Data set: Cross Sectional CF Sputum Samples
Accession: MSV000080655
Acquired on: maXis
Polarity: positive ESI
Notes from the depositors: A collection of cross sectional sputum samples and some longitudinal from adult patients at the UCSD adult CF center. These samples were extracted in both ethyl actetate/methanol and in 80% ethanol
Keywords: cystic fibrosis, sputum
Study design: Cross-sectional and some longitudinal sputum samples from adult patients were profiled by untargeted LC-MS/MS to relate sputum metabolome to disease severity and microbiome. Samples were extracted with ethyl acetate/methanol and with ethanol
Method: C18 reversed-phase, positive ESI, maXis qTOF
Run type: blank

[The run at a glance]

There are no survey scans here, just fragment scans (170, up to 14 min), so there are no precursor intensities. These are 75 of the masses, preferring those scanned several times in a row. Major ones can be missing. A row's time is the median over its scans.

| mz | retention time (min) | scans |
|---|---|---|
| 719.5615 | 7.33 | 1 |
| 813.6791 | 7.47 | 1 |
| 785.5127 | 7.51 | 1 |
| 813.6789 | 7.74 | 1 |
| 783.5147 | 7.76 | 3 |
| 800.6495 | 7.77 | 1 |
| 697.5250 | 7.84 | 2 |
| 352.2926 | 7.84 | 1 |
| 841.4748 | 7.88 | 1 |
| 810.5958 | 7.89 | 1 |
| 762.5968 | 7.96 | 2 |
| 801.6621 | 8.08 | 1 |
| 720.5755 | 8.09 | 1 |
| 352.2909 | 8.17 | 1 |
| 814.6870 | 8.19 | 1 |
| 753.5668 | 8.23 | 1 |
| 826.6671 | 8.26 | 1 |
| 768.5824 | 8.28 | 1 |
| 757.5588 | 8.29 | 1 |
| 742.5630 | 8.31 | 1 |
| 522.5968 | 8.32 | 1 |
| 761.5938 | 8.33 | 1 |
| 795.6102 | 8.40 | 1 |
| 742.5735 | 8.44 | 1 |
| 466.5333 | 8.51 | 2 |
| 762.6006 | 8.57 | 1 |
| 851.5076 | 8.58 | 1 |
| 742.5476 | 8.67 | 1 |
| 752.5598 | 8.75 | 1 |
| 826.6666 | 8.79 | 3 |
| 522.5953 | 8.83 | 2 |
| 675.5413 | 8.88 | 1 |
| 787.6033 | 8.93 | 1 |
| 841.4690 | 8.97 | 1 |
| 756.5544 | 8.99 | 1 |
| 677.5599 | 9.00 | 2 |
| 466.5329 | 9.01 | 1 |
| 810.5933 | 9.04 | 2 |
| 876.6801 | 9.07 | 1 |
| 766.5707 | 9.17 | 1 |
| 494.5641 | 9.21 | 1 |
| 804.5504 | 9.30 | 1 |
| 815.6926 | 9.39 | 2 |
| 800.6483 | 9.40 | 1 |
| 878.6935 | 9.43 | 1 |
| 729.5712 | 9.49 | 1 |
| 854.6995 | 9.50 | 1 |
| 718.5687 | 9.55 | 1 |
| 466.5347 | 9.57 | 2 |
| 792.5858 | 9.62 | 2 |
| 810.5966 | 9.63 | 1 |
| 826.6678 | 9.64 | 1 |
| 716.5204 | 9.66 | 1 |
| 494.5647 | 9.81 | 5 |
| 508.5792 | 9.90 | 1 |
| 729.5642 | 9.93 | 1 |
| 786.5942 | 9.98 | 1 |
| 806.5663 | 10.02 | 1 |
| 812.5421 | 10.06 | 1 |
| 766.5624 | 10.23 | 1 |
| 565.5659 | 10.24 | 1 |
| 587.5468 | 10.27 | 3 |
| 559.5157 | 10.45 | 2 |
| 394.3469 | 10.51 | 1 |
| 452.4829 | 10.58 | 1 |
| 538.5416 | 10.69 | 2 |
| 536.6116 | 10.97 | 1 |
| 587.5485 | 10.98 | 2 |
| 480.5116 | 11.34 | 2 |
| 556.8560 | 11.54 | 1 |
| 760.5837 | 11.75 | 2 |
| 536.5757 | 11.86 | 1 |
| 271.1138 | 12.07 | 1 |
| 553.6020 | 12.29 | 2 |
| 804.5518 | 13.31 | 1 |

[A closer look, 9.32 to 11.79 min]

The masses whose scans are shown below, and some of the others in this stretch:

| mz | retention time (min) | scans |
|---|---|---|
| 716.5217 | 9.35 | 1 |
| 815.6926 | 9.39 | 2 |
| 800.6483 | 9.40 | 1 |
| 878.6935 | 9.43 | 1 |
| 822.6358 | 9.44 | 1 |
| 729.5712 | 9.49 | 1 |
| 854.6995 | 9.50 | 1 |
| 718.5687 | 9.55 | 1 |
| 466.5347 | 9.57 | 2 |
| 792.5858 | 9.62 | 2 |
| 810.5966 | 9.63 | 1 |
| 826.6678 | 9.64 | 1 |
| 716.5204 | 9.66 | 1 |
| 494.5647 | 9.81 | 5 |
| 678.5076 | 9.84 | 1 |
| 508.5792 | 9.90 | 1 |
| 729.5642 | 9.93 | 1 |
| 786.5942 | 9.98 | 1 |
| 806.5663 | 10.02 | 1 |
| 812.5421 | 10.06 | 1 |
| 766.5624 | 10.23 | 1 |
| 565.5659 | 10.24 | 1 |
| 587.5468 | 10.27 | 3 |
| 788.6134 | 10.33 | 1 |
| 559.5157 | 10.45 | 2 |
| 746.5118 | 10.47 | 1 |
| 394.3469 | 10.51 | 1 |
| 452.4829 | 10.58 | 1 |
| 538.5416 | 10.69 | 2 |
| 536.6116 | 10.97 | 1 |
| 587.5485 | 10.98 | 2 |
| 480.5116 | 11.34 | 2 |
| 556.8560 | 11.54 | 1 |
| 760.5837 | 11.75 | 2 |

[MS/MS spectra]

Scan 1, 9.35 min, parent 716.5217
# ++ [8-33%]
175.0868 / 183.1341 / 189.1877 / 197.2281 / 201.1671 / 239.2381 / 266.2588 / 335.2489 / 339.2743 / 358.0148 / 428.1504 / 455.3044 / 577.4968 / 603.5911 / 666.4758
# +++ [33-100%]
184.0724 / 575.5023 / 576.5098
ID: Ion formula C39H75NO8P+; adduct and structure open. (p = 0.98).
Peak formulas, by exact mass:
239.2381: C16H31O+
575.5023: C37H67O4+ (loss of C2H8NO4P)
576.5098: C33H71NO4P+ (loss of C6H4O4)
577.4968: C33H70O5P+ (loss of C6H5NO3)

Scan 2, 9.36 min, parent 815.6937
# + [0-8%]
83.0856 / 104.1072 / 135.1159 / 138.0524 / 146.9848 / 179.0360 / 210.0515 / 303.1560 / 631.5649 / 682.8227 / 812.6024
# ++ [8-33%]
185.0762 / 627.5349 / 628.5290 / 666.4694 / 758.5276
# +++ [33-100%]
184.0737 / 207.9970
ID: Best ion formula, uncertain: C47H96N2O6P+. This scan alone may not settle the call. (p = 0.55).
Peak formulas, by exact mass:
83.0856: C6H11+
104.1072: C5H14NO+
135.1159: C10H15+
146.9848: C4H4O4P+
210.0515: C6H13NO5P+

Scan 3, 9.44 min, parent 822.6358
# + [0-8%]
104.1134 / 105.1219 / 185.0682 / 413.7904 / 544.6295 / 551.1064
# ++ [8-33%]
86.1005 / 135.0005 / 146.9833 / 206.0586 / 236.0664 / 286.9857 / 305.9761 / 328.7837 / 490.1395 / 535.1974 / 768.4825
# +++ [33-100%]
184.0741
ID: Likely the lipid PC O-40:5 (C48H88NO7P, [M+H]+). (p = 0.74).
Peak formulas, by exact mass:
146.9833: C4H4O4P+

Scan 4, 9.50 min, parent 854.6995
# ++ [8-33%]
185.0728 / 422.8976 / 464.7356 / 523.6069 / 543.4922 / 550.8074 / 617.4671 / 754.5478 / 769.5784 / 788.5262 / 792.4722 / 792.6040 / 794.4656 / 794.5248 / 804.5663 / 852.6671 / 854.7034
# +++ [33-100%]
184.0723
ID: Lipid: PC O-42:3 (C50H96NO7P, [M+H]+).

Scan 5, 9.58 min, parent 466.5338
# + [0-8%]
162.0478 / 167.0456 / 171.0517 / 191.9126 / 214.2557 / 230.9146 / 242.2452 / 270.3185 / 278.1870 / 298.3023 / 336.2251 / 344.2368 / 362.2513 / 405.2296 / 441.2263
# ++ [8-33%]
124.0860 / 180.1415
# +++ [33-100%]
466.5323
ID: Best ion formula, uncertain: C32H68N+.

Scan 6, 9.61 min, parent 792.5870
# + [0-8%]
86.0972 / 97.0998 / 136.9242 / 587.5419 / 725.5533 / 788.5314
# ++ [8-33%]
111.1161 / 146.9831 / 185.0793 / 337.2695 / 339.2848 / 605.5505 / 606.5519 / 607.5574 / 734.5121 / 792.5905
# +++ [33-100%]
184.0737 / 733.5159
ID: Likely the lipid PC O-38:6 (C46H82NO7P, [M+H]+). (p = 0.74).
Peak formulas, by exact mass:
86.0972: C5H12N+
111.1161: C8H15+
146.9831: C4H4O4P+
587.5419: C39H71O3+
605.5505: C39H73O4+ (loss of C7H10NO3P)
733.5159: C43H74O7P+ (loss of C3H9N)
734.5121: C42H73NO7P+ (loss of C4H10)
792.5905: precursor

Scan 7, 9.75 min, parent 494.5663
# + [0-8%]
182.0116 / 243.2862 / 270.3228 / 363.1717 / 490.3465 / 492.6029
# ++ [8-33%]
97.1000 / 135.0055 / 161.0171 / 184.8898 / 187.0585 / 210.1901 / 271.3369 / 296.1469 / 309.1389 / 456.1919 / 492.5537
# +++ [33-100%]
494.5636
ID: Best ion formula, uncertain: C34H72N+.

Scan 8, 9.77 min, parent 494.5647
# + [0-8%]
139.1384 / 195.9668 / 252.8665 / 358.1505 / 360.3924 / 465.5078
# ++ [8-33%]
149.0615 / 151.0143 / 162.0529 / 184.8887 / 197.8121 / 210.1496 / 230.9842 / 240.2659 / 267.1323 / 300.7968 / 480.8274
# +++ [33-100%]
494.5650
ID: Best ion formula, uncertain: C34H72N+.

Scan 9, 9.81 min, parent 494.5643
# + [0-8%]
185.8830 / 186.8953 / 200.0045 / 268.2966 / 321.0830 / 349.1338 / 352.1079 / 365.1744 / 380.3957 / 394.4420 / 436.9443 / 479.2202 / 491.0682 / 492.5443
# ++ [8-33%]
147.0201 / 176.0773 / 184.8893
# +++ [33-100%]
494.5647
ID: Best ion formula, uncertain: C34H72N+. This scan alone may not settle the call.

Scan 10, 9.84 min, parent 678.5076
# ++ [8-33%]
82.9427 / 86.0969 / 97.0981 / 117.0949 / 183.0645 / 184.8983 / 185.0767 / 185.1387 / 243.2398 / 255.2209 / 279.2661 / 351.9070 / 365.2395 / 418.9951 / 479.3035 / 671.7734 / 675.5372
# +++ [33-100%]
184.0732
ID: Ion formula C36H73NO8P+; adduct and structure open. (p = 0.90). Likely class: Glycerophospholipids.
Peak formulas, by exact mass:
86.0969: C5H12N+
183.0645: C9H11O4+

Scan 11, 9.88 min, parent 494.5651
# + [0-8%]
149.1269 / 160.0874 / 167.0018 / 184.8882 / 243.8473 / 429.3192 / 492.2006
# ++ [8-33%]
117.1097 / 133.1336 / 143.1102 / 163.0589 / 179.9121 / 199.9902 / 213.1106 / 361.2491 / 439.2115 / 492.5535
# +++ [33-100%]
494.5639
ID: Best ion formula, uncertain: C34H72N+.

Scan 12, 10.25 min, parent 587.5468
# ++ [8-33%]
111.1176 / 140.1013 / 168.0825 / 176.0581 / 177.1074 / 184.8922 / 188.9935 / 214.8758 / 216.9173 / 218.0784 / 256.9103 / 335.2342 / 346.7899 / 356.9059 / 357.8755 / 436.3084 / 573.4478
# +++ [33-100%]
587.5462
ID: Best ion formula, uncertain: C36H72N2NaO2+. Another ion of the same compound would help confirm this.

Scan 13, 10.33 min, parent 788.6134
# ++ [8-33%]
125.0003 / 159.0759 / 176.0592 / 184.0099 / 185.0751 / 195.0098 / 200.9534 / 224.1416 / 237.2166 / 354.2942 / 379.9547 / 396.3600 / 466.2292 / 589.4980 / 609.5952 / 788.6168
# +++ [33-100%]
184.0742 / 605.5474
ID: Fragments are those of a phosphatidylcholine. Mass fits PC 36:1, C44H86NO8P, as [M+H]+.
Peak formulas, by exact mass:
125.0003: C2H6O4P+
224.1416: C9H23NO3P+
589.4980: C34H70O5P+ (loss of C10H17NO3)
605.5474: C39H73O4+ (loss of C5H14NO4P)
609.5952: C43H77O+
788.6168: precursor

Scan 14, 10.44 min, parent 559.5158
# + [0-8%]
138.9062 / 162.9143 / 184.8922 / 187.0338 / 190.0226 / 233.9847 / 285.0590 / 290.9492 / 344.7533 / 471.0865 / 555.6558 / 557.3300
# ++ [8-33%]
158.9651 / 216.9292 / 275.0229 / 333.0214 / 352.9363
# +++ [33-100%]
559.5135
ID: Best ion formula, uncertain: C34H68N2NaO2+. Another ion of the same compound would help confirm this.

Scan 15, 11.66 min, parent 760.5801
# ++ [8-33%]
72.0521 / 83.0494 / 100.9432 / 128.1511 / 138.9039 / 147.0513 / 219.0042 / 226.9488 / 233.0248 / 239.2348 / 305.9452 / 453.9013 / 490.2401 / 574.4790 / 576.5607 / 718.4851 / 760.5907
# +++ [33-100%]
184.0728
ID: Level 3: PC 34:1 | C42H82NO8P | [M+H]+.
Peak formulas, by exact mass:
83.0494: C5H7O+
219.0042: C7H8O6P+

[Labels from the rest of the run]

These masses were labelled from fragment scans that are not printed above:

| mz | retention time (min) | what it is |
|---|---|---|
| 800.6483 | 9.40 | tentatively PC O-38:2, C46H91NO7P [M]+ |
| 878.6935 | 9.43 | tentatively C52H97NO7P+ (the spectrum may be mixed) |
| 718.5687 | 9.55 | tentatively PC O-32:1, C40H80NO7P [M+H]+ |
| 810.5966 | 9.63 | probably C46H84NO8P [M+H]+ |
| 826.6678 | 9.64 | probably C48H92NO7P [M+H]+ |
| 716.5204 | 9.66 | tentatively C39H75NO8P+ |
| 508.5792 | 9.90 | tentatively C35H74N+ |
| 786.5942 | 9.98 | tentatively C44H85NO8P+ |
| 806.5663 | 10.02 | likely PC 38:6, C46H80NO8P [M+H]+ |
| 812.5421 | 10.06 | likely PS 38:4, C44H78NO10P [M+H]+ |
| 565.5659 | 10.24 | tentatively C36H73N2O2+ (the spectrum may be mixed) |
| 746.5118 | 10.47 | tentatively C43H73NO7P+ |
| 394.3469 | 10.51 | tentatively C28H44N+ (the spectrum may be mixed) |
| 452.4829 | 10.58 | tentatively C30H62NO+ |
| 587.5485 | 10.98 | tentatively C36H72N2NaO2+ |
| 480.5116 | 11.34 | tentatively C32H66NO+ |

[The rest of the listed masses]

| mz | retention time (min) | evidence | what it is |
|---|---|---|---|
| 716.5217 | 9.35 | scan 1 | C39H75NO8P+ |
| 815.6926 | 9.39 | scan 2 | tentatively C47H96N2O6P+ |
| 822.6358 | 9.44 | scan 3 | likely PC O-40:5, C48H88NO7P [M+H]+ |
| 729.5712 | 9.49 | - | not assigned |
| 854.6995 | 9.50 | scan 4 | PC O-42:3, C50H96NO7P [M+H]+ |
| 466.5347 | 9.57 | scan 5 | tentatively C32H68N+ |
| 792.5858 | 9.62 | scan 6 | likely PC O-38:6, C46H82NO7P [M+H]+ |
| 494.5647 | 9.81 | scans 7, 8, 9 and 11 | tentatively C34H72N+ |
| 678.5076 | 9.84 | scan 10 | C36H73NO8P+ |
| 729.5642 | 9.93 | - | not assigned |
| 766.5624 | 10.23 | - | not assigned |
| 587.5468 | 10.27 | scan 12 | tentatively C36H72N2NaO2+ |
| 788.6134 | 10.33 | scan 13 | PC 36:1, C44H86NO8P [M+H]+ |
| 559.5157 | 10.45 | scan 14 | tentatively C34H68N2NaO2+ |
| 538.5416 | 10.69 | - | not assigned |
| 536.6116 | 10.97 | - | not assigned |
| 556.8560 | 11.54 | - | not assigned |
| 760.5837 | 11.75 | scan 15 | PC 34:1, C42H82NO8P [M+H]+ |